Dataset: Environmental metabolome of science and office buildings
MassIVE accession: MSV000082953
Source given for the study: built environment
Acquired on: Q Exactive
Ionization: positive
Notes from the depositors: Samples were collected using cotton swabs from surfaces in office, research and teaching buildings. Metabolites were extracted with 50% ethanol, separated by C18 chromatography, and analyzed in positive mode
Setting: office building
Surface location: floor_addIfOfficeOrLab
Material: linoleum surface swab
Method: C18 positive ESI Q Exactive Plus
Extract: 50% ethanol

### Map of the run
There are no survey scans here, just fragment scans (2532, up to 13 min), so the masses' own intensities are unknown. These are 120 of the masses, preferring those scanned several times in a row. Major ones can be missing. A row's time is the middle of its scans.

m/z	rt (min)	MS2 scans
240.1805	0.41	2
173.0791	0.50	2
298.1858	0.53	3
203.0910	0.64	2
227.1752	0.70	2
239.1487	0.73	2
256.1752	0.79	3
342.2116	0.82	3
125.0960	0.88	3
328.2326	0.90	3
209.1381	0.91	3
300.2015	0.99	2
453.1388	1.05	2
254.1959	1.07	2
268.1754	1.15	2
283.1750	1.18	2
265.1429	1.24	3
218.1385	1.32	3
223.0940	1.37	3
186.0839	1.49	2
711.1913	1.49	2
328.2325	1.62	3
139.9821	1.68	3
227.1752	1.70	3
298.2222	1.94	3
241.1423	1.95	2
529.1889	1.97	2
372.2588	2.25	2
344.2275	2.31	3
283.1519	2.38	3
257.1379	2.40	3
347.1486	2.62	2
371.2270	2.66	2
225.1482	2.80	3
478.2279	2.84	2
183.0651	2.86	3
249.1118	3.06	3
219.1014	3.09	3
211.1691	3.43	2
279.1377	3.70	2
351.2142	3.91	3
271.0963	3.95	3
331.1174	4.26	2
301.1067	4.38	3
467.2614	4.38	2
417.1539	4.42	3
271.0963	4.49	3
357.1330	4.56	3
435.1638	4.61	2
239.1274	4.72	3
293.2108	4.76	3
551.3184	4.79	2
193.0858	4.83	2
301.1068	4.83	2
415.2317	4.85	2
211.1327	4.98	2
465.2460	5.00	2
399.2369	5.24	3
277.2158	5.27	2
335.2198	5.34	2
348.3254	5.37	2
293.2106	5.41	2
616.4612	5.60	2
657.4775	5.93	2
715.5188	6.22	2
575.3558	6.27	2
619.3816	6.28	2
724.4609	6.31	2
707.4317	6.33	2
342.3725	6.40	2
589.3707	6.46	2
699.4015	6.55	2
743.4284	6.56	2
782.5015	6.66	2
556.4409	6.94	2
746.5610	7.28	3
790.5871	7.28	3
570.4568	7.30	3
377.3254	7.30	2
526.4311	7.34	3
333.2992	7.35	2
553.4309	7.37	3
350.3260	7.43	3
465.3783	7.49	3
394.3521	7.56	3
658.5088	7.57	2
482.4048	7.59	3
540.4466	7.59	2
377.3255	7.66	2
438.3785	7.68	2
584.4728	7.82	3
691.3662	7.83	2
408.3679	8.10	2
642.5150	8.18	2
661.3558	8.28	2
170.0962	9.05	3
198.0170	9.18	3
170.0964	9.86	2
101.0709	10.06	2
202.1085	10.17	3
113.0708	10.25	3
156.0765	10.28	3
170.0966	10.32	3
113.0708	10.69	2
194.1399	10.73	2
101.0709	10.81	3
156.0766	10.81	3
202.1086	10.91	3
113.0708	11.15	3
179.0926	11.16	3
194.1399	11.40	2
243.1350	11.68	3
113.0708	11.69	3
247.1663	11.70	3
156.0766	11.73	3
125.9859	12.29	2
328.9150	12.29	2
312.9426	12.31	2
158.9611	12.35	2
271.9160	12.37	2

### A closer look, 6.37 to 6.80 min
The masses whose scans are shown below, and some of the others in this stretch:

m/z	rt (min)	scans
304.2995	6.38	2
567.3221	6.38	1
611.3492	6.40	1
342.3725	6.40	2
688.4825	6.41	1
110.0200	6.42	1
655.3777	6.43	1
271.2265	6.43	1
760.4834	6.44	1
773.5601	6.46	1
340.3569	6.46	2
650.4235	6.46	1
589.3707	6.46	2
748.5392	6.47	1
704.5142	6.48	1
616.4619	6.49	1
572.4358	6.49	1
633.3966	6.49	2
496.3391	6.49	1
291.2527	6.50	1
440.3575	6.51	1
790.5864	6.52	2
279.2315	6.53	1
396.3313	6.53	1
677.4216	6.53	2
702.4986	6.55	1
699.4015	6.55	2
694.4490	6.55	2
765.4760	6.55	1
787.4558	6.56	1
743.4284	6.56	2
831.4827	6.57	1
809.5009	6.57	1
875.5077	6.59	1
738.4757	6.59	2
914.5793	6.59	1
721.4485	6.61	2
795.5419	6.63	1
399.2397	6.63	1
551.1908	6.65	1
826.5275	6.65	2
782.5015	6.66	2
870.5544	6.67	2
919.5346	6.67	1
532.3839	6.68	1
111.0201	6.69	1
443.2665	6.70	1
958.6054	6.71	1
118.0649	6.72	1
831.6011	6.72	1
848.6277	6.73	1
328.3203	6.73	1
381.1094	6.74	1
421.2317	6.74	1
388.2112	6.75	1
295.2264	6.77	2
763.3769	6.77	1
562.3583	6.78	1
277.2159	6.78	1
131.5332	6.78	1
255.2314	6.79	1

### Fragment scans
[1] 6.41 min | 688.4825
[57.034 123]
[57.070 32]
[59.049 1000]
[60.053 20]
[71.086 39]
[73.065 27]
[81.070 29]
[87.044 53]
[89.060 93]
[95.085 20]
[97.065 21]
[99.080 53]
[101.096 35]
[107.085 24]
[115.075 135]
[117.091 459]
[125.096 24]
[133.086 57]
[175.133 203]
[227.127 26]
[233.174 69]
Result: Tentative composition C33H70NO13+. Confidence 0.63.
Possible structures for C33H66O13 [M+NH4]+ (probability): CC(O)COC(C)COC(C)COC(C)COC(C)COC(C)COC(C)COC(C)COC(C)COC(C)COCCC(=O)O, p=40% | something else, p=60%
Fragment ions: 233.174 C12H25O4+ | 175.133 C9H19O3+ | 133.086 C6H13O3+ | 117.091 C6H13O2+ | 115.075 C6H11O2+ | 99.080 C6H11O+ | 89.060 C4H9O2+ | 87.044 C4H7O2+ | 59.049 C3H7O+ | 57.034 C3H5O+

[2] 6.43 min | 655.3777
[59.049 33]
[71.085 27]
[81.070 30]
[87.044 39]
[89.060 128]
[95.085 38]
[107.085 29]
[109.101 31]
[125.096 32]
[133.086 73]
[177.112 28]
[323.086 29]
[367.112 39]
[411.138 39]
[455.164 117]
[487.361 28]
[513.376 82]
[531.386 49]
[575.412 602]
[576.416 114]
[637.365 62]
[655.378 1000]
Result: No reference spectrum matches. Formula: undetermined. Losses from the precursor: HPO3 to 575.412. Small ions: 133.086 C6H13O3+, 125.096 C8H13O+, 109.101 C8H13+, 95.085 C7H11+, 89.060 C4H9O2+, 87.044 C4H7O2+, 59.049 C3H7O+.

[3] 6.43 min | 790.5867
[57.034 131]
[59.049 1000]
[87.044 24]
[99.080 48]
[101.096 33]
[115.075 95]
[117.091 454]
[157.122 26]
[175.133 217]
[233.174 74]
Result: Likely CC(O)COC(C)COC(C)COC(C)COC(C)COC(C)COC(C)COC(C)COC(C)COC(C)COC(C)COC(C)COC(C)CO (C39H80O14, [M+NH4]+). Confidence 0.77. Class: Organooxygen compounds.
Possible structures for C39H80O14 [M+NH4]+ (probability): CC(O)COC(C)COC(C)COC(C)COC(C)COC(C)COC(C)COC(C)COC(C)COC(C)COC(C)COC(C)COC(C)CO, p=77% | something else, p=23%
Fragment ions: 233.174 C12H25O4+ | 175.133 C9H19O3+ | 117.091 C6H13O2+ | 115.075 C6H11O2+ | 99.080 C6H11O+ | 59.049 C3H7O+ | 57.034 C3H5O+

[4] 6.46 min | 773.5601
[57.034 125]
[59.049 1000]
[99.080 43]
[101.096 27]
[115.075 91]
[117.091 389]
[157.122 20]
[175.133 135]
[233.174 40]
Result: Elutes with scan 3, and the two masses fit one molecule, C39H80O14, as [M+NH4]+ there and [M+H]+ here. So this ion is probably C39H81O14+.
Fragment ions: 233.174 C12H25O4+ | 175.133 C9H19O3+ | 117.091 C6H13O2+ | 115.075 C6H11O2+ | 99.080 C6H11O+ | 59.049 C3H7O+ | 57.034 C3H5O+

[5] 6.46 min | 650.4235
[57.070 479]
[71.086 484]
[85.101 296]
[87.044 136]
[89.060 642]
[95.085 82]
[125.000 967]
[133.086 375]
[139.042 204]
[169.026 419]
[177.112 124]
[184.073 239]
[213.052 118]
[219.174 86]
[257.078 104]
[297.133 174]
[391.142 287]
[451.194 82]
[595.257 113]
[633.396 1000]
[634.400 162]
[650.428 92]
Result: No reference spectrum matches. Formula: undetermined. Losses from the precursor: NH3 to 633.396. Small ions: 133.086 C6H13O3+, 95.085 C7H11+, 89.060 C4H9O2+, 87.044 C4H7O2+, 85.101 C6H13+, 71.086 C5H11+, 57.070 C4H9+.

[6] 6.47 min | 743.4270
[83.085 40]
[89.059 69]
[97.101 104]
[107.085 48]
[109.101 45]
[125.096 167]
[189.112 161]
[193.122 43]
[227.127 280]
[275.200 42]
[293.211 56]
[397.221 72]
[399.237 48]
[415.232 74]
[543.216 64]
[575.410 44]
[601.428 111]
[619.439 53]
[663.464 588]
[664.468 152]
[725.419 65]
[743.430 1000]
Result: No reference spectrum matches. Formula: undetermined. Small ions: 125.096 C8H13O+, 109.101 C8H13+, 107.085 C8H11+, 97.101 C7H13+.

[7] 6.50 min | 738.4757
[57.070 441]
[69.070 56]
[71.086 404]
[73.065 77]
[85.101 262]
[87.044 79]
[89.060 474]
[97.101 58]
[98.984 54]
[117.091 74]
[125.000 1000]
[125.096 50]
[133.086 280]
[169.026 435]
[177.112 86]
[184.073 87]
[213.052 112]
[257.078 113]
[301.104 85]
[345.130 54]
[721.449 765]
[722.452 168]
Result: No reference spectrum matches. Tentative formulas, best first: C38H69NNaO11+, score 0.34. Losses from the precursor: NH3 to 721.449. Small ions: 133.086 C6H13O3+, 125.096 C8H13O+, 117.091 C6H13O2+, 97.101 C7H13+, 89.060 C4H9O2+, 87.044 C4H7O2+, 85.101 C6H13+, 73.065 C4H9O+, 71.086 C5H11+, 69.070 C5H9+, 57.070 C4H9+.

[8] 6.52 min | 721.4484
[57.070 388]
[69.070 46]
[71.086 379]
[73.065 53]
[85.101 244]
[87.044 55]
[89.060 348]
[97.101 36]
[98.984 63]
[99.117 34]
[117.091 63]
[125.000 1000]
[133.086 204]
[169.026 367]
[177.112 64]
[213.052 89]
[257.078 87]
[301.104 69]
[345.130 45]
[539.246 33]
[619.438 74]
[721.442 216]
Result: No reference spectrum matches. Tentative formulas, best first: C33H70O14P+, score 0.31. Small ions: 133.086 C6H13O3+, 117.091 C6H13O2+, 89.060 C4H9O2+, 87.044 C4H7O2+, 85.101 C6H13+, 73.065 C4H9O+, 71.086 C5H11+, 57.070 C4H9+.

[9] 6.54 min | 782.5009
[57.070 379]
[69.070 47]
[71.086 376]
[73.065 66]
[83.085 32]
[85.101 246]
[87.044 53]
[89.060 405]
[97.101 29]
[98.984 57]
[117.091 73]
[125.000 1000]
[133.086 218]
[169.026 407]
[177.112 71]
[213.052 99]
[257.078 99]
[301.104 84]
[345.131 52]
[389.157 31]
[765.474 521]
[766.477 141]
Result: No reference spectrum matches. Formula: undetermined. Losses from the precursor: NH3 to 765.474. Small ions: 133.086 C6H13O3+, 117.091 C6H13O2+, 89.060 C4H9O2+, 87.044 C4H7O2+, 85.101 C6H13+, 73.065 C4H9O+, 71.086 C5H11+, 57.070 C4H9+.

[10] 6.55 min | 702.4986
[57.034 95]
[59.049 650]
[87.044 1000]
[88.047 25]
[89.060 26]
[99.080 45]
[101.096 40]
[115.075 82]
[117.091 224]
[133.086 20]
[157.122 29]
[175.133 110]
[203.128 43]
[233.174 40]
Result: Tentative composition C34H72NO13+. This spectrum alone may not be enough to confirm it. Confidence 0.65.
Fragment ions: 203.128 C10H19O4+ | 175.133 C9H19O3+ | 117.091 C6H13O2+ | 115.075 C6H11O2+ | 101.096 C6H13O+ | 99.080 C6H11O+ | 87.044 C4H7O2+ | 59.049 C3H7O+ | 57.034 C3H5O+

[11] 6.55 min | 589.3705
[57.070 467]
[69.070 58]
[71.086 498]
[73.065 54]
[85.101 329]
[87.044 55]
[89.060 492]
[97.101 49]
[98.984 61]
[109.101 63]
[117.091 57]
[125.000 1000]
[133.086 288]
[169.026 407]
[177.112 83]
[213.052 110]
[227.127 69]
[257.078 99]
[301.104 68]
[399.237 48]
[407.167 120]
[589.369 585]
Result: Likely formula C27H57O11P ([M+H]+, ion C27H58O11P+). Confidence 0.78. Class: Organic phosphoric acids and derivatives.
Possible structures for C27H57O11P [M+H]+ (probability): CCCCCCCCCCCCCOCCOCCOCCOCCOCCOCCOCCOP(=O)(O)O (in silico), p=6% | CC(C)CCCCCCCCCCOCCOCCOCCOCCOCCOCCOCCOP(=O)(O)O (in silico), p=4% | something else, p=90%
Fragment ions: 589.369 C27H58O11P+ (precursor) | 407.167 C14H32O11P+ | 301.104 C10H22O8P+ | 257.078 C8H18O7P+ | 227.127 C12H19O4+ | 213.052 C6H14O6P+ | 177.112 C8H17O4+ | 169.026 C4H10O5P+ | 133.086 C6H13O3+ | 125.000 C2H6O4P+ | 117.091 C6H13O2+ | 109.101 C8H13+ | 98.984 H4O4P+ | 97.101 C7H13+ | 89.060 C4H9O2+ | 87.044 C4H7O2+ | 85.101 C6H13+ | 73.065 C4H9O+ | 71.086 C5H11+ | 69.070 C5H9+ | 57.070 C4H9+

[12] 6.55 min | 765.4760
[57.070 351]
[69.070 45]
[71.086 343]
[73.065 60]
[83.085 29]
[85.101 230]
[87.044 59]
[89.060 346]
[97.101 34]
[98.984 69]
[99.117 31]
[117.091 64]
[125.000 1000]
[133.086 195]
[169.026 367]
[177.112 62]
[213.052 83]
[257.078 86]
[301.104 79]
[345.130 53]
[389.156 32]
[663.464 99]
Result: Tentative composition C34H73N2O14S+. Another ion of the same compound would help confirm this. Confidence 0.56.
Fragment ions: 345.130 C23H21OS+ | 301.104 C21H17S+ | 177.112 C8H17O4+ | 133.086 C6H13O3+ | 117.091 C6H13O2+ | 89.060 C4H9O2+ | 87.044 C4H7O2+ | 85.101 C6H13+ | 73.065 C4H9O+ | 71.086 C5H11+ | 69.070 C5H9+ | 57.070 C4H9+

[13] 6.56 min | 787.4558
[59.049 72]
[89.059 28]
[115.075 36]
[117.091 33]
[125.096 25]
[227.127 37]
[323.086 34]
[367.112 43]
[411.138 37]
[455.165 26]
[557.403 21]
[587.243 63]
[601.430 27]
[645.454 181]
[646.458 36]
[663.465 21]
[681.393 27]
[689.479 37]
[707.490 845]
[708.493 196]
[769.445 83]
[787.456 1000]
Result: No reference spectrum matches. Formula: undetermined. Losses from the precursor: HPO3 to 707.490. Small ions: 59.049 C3H7O+.

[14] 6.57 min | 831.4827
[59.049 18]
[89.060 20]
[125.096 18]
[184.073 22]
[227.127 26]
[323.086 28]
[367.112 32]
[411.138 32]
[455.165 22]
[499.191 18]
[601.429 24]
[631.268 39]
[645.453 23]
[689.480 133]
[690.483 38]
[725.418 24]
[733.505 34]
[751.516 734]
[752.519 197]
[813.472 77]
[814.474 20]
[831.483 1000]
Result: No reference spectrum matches. Formula: undetermined. Losses from the precursor: H2O to 813.472, HPO3 to 751.516.

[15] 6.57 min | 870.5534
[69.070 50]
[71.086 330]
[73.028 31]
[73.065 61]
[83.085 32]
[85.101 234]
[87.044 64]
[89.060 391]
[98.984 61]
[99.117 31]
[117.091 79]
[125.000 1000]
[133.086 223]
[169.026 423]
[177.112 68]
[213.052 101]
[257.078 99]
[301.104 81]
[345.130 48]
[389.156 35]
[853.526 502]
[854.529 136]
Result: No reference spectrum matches. Formula: undetermined. Losses from the precursor: NH3 to 853.526. Small ions: 133.086 C6H13O3+, 117.091 C6H13O2+, 89.060 C4H9O2+, 87.044 C4H7O2+, 85.101 C6H13+, 73.065 C4H9O+, 71.086 C5H11+.

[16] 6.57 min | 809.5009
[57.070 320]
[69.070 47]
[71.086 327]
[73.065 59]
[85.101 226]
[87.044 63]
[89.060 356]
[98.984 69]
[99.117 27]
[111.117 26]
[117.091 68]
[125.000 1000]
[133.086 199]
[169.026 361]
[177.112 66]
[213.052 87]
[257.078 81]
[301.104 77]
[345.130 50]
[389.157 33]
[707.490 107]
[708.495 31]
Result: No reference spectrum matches. Formula: undetermined. Small ions: 133.086 C6H13O3+, 117.091 C6H13O2+, 89.060 C4H9O2+, 87.044 C4H7O2+, 85.101 C6H13+, 73.065 C4H9O+, 71.086 C5H11+, 57.070 C4H9+.

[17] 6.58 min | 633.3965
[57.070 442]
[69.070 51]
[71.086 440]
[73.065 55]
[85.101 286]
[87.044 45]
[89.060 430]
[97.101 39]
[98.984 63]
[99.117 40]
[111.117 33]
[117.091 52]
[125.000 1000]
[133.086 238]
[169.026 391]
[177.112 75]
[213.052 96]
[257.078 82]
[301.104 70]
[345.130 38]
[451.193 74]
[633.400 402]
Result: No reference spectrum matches. Tentative formulas, best first: C34H58NaO9+, score 0.30. Small ions: 133.086 C6H13O3+, 117.091 C6H13O2+, 89.060 C4H9O2+, 85.101 C6H13+, 73.065 C4H9O+, 71.086 C5H11+, 69.070 C5H9+, 57.070 C4H9+.

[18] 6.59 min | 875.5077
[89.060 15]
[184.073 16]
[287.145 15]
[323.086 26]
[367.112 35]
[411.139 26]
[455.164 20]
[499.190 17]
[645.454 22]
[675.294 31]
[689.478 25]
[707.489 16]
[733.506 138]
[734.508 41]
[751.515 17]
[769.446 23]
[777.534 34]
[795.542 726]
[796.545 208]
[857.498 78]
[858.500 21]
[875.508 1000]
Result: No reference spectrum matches. Formula: undetermined. Losses from the precursor: H2O to 857.498, HPO3 to 795.542.

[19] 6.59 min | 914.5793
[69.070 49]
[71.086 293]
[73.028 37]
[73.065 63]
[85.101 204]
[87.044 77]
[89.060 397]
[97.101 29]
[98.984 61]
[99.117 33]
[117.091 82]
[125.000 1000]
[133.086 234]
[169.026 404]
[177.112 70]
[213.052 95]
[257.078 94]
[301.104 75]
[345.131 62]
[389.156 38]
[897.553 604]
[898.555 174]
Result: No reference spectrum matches. Formula: undetermined. Losses from the precursor: NH3 to 897.553. Small ions: 133.086 C6H13O3+, 117.091 C6H13O2+, 89.060 C4H9O2+, 87.044 C4H7O2+, 85.101 C6H13+, 73.065 C4H9O+, 71.086 C5H11+.

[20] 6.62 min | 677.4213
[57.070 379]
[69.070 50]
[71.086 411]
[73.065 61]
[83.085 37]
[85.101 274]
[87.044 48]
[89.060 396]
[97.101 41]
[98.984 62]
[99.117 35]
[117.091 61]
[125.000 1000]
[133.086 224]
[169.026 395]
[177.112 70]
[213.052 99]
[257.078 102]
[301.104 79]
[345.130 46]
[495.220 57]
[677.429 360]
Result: [M+H]+ of C31H65O13P; a weak lead is CCCCCCCCCCCCCOCCOCCOCCOCCOCCOCCOCCOCCOCCOP(=O)(O)O or something close to it. Confidence 0.65. Class: Organic phosphoric acids and derivatives.
Fragment ions: 677.429 C31H66O13P+ (precursor) | 495.220 C18H40O13P+ | 345.130 C12H26O9P+ | 301.104 C10H22O8P+ | 257.078 C8H18O7P+ | 213.052 C6H14O6P+ | 177.112 C8H17O4+ | 169.026 C4H10O5P+ | 133.086 C6H13O3+ | 125.000 C2H6O4P+ | 117.091 C6H13O2+ | 98.984 H4O4P+ | 97.101 C7H13+ | 89.060 C4H9O2+ | 87.044 C4H7O2+ | 85.101 C6H13+ | 73.065 C4H9O+ | 71.086 C5H11+ | 69.070 C5H9+ | 57.070 C4H9+

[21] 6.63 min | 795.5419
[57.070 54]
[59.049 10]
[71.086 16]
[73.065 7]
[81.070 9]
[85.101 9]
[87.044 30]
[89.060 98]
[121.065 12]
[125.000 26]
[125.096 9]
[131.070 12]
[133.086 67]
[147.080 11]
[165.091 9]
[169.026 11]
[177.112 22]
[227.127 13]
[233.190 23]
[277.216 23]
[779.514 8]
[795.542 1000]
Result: Tentative composition C39H80NaO14+. Another ion of the same compound would help confirm this. Confidence 0.61.
Fragment ions: 795.542 C39H80NaO14+ (precursor) | 779.514 C38H76NaO14+ loss of CH4 | 277.216 C18H29O2+ | 233.190 C16H25O+ | 227.127 C12H19O4+ | 177.112 C8H17O4+ | 165.091 C10H13O2+ | 147.080 C10H11O+ | 133.086 C6H13O3+ | 131.070 C6H11O3+ | 125.096 C8H13O+ | 121.065 C8H9O+ | 89.060 C4H9O2+ | 87.044 C4H7O2+ | 85.101 C6H13+ | 81.070 C6H9+ | 73.065 C4H9O+ | 71.086 C5H11+ | 59.049 C3H7O+ | 57.070 C4H9+

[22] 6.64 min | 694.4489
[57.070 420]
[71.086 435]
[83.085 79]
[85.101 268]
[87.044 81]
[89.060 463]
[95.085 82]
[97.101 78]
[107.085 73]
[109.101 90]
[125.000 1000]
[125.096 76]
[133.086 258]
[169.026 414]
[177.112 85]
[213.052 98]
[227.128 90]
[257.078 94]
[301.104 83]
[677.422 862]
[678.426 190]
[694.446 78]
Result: Appears at about the same time as scan 20, and together they fit one molecule, C31H65O13P, as [M+H]+ there and [M+NH4]+ here. So this ion is probably C31H69NO13P+.
Fragment ions: 694.446 C31H69NO13P+ (precursor) | 677.422 C31H66O13P+ loss of NH3 | 301.104 C10H22O8P+ | 257.078 C8H18O7P+ | 227.128 C12H19O4+ | 213.052 C6H14O6P+ | 177.112 C8H17O4+ | 169.026 C4H10O5P+ | 133.086 C6H13O3+ | 125.096 C8H13O+ | 125.000 C2H6O4P+ | 109.101 C8H13+ | 107.085 C8H11+ | 97.101 C7H13+ | 95.085 C7H11+ | 89.060 C4H9O2+ | 87.044 C4H7O2+ | 85.101 C6H13+ | 83.085 C6H11+ | 71.086 C5H11+ | 57.070 C4H9+

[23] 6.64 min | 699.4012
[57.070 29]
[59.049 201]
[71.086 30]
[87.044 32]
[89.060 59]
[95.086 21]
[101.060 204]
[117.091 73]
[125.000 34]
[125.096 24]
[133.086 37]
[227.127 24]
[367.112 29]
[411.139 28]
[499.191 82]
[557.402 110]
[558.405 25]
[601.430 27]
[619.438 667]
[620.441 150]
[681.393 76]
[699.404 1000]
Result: Elutes with scan 20, and together they fit one molecule, C31H65O13P, as [M+H]+ there and [M+Na]+ here. Without that clue: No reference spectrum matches. Formula: undetermined. Small ions: 133.086 C6H13O3+, 117.091 C6H13O2+, 101.060 C5H9O2+, 89.060 C4H9O2+, 59.049 C3H7O+.

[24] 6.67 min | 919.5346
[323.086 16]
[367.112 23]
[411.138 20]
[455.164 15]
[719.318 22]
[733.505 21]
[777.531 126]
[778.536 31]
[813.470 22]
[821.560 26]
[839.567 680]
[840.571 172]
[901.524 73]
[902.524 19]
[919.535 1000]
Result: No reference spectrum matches. Formula: undetermined. Losses from the precursor: H2O to 901.524, HPO3 to 839.567.

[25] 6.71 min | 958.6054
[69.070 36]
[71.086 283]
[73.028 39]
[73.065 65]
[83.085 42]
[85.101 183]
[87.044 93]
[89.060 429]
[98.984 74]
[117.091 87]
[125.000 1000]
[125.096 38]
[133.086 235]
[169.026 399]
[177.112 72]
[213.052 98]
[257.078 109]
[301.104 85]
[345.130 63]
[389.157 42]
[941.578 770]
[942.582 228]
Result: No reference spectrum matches. Formula: undetermined. Losses from the precursor: NH3 to 941.578. Small ions: 133.086 C6H13O3+, 117.091 C6H13O2+, 89.060 C4H9O2+, 87.044 C4H7O2+, 85.101 C6H13+, 73.065 C4H9O+, 71.086 C5H11+.

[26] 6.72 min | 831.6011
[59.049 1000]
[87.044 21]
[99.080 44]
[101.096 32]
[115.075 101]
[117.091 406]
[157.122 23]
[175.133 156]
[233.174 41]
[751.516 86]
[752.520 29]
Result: [M+H]+ of C42H86O15; a weak lead is CC(O)COC(C)COC(C)COC(C)COC(C)COC(C)COC(C)COC(C)COC(C)COC(C)COC(C)COC(C)COC(C)COC(C)CO or something close to it. Confidence 0.52. Class: Organooxygen compounds.
Possible structures for C42H86O15 [M+H]+ (probability): CC(O)COC(C)COC(C)COC(C)COC(C)COC(C)COC(C)COC(C)COC(C)COC(C)COC(C)COC(C)COC(C)COC(C)CO, p=46% | something else, p=54%
Fragment ions: 233.174 C12H25O4+ | 175.133 C9H19O3+ | 117.091 C6H13O2+ | 115.075 C6H11O2+ | 99.080 C6H11O+ | 59.049 C3H7O+

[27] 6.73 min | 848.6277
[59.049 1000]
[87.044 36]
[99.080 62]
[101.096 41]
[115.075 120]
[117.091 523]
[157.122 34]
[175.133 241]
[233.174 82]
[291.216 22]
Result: Comes out with scan 26, and together they fit one molecule, C42H86O15, as [M+H]+ there and [M+NH4]+ here. Likely CC(O)COC(C)COC(C)COC(C)COC(C)COC(C)COC(C)COC(C)COC(C)COC(C)COC(C)COC(C)COC(C)COC(C)CO (C42H86O15, [M+NH4]+). Confidence 0.79. Class: Organooxygen compounds.
Possible structures for C42H86O15 [M+NH4]+ (probability): CC(O)COC(C)COC(C)COC(C)COC(C)COC(C)COC(C)COC(C)COC(C)COC(C)COC(C)COC(C)COC(C)COC(C)CO, p=79% | something else, p=21%
Fragment ions: 233.174 C12H25O4+ | 175.133 C9H19O3+ | 117.091 C6H13O2+ | 115.075 C6H11O2+ | 101.096 C6H13O+ | 99.080 C6H11O+ | 59.049 C3H7O+

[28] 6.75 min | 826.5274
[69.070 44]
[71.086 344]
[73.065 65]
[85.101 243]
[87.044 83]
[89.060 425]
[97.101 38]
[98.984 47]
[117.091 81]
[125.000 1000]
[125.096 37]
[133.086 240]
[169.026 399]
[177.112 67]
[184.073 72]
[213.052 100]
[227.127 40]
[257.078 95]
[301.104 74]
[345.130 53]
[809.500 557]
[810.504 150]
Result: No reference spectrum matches. Formula: undetermined. Losses from the precursor: NH3 to 809.500. Small ions: 133.086 C6H13O3+, 117.091 C6H13O2+, 89.060 C4H9O2+, 87.044 C4H7O2+, 85.101 C6H13+, 73.065 C4H9O+, 71.086 C5H11+.

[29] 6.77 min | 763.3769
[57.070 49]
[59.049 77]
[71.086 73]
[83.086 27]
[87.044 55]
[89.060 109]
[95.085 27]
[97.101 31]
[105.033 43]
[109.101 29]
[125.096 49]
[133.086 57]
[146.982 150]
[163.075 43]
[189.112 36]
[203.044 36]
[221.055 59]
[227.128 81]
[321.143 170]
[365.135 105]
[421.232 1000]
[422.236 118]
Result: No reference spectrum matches. Formula: undetermined. Small ions: 133.086 C6H13O3+, 89.060 C4H9O2+, 87.044 C4H7O2+, 71.086 C5H11+, 59.049 C3H7O+.

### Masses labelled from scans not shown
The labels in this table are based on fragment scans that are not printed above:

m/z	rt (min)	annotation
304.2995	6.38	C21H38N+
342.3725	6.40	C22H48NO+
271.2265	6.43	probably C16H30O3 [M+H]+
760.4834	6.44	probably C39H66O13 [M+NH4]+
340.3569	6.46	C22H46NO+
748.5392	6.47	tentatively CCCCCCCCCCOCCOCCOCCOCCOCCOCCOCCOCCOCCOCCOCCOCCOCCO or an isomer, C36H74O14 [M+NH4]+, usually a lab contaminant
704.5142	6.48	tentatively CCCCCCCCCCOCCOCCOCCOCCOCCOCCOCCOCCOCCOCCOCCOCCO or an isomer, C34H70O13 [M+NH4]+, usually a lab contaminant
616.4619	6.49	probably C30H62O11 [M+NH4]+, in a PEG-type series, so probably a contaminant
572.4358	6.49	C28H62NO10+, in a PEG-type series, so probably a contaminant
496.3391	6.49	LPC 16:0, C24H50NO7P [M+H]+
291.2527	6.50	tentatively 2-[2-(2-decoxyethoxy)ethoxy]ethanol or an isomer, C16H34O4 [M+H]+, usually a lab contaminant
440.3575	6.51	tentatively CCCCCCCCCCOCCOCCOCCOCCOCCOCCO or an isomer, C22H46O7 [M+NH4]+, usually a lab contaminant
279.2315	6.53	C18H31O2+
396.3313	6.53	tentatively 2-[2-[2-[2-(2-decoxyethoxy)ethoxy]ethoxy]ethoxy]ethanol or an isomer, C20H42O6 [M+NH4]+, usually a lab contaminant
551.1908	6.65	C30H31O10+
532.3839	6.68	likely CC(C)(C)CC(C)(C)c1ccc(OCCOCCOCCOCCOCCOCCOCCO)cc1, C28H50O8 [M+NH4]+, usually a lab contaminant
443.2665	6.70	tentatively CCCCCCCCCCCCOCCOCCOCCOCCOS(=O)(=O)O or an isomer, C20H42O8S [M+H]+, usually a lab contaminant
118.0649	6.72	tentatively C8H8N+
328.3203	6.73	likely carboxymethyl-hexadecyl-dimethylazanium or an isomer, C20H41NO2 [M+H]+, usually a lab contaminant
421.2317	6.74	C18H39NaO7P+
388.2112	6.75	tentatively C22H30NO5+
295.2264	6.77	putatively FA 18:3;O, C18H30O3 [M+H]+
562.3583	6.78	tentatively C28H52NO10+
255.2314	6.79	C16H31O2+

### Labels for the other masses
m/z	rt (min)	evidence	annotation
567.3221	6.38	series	likely a PEG-type polymer or detergent, one of a series 44.026 Da apart in neutral mass
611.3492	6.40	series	likely a PEG-type polymer or detergent, one of a series 44.026 Da apart in neutral mass
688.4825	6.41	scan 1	tentatively C33H70NO13+
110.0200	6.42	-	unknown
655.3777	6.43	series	likely a PEG-type polymer or detergent, one of a series 44.026 Da apart in neutral mass
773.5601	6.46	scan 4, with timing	probably [M+H]+ of the molecule that gives 790.5864 (C39H80O14), usually a lab contaminant
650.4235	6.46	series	likely a PEG-type polymer or detergent, one of a series 44.026 Da apart in neutral mass
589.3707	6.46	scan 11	probably C27H57O11P [M+H]+, in a PEG-type series, so probably a contaminant
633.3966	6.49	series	likely a PEG-type polymer or detergent, one of a series 44.026 Da apart in neutral mass
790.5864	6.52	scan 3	likely CC(O)COC(C)COC(C)COC(C)COC(C)COC(C)COC(C)COC(C)COC(C)COC(C)COC(C)COC(C)COC(C)CO, C39H80O14 [M+NH4]+, usually a lab contaminant
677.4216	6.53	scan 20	tentatively CCCCCCCCCCCCCOCCOCCOCCOCCOCCOCCOCCOCCOCCOP(=O)(O)O or an isomer, C31H65O13P [M+H]+, usually a lab contaminant
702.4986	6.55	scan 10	tentatively C34H72NO13+
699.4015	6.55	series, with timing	probably [M+Na]+ of the molecule that gives 677.4216 (C31H65O13P), usually a lab contaminant
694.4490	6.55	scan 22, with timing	probably [M+NH4]+ of the molecule that gives 677.4216 (C31H65O13P), usually a lab contaminant
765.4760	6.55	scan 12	tentatively C34H73N2O14S+
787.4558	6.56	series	likely a PEG-type polymer or detergent, one of a series 44.026 Da apart in neutral mass
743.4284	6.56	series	likely a PEG-type polymer or detergent, one of a series 44.026 Da apart in neutral mass
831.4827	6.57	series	likely a PEG-type polymer or detergent, one of a series 44.026 Da apart in neutral mass
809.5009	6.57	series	likely a PEG-type polymer or detergent, one of a series 44.026 Da apart in neutral mass
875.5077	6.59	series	likely a PEG-type polymer or detergent, one of a series 44.026 Da apart in neutral mass
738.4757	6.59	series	likely a PEG-type polymer or detergent, one of a series 44.026 Da apart in neutral mass
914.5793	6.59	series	likely a PEG-type polymer or detergent, one of a series 44.026 Da apart in neutral mass
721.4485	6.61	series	likely a PEG-type polymer or detergent, one of a series 44.026 Da apart in neutral mass
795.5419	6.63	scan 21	tentatively C39H80NaO14+
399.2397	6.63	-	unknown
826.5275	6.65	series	likely a PEG-type polymer or detergent, one of a series 44.026 Da apart in neutral mass
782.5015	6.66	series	likely a PEG-type polymer or detergent, one of a series 44.026 Da apart in neutral mass
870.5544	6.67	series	likely a PEG-type polymer or detergent, one of a series 44.026 Da apart in neutral mass
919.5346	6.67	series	likely a PEG-type polymer or detergent, one of a series 44.026 Da apart in neutral mass
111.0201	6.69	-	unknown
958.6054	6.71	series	likely a PEG-type polymer or detergent, one of a series 44.026 Da apart in neutral mass
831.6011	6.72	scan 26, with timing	probably [M+H]+ of the molecule that gives 848.6277 (C42H86O15), usually a lab contaminant
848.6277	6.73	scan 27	likely CC(O)COC(C)COC(C)COC(C)COC(C)COC(C)COC(C)COC(C)COC(C)COC(C)COC(C)COC(C)COC(C)COC(C)CO, C42H86O15 [M+NH4]+, usually a lab contaminant
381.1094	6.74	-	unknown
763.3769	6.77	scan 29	unknown
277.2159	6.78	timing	probably [M+H-H2O]+ of the molecule that gives 295.2264 (putatively FA 18:3;O)
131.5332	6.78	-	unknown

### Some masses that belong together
- At 6.52 min, 2 masses probably come from one molecule, likely CC(O)COC(C)COC(C)COC(C)COC(C)COC(C)COC(C)COC(C)COC(C)COC(C)COC(C)COC(C)COC(C)CO (C39H80O14), usually a lab contaminant: 790.5864 [M+NH4]+ and 773.5601 [M+H]+.
- At 6.53 min, 3 masses probably come from one molecule, tentatively CCCCCCCCCCCCCOCCOCCOCCOCCOCCOCCOCCOCCOCCOP(=O)(O)O or an isomer (C31H65O13P), usually a lab contaminant: 677.4216 [M+H]+, 699.4015 [M+Na]+ and 694.4490 [M+NH4]+.
- At 6.73 min, 2 masses probably come from one molecule, likely CC(O)COC(C)COC(C)COC(C)COC(C)COC(C)COC(C)COC(C)COC(C)COC(C)COC(C)COC(C)COC(C)COC(C)CO (C42H86O15), usually a lab contaminant: 848.6277 [M+NH4]+ and 831.6011 [M+H]+.
- At 6.77 min, 2 masses probably come from one molecule, putatively FA 18:3;O (C18H30O3): 295.2264 [M+H]+ and 277.2159 [M+H-H2O]+.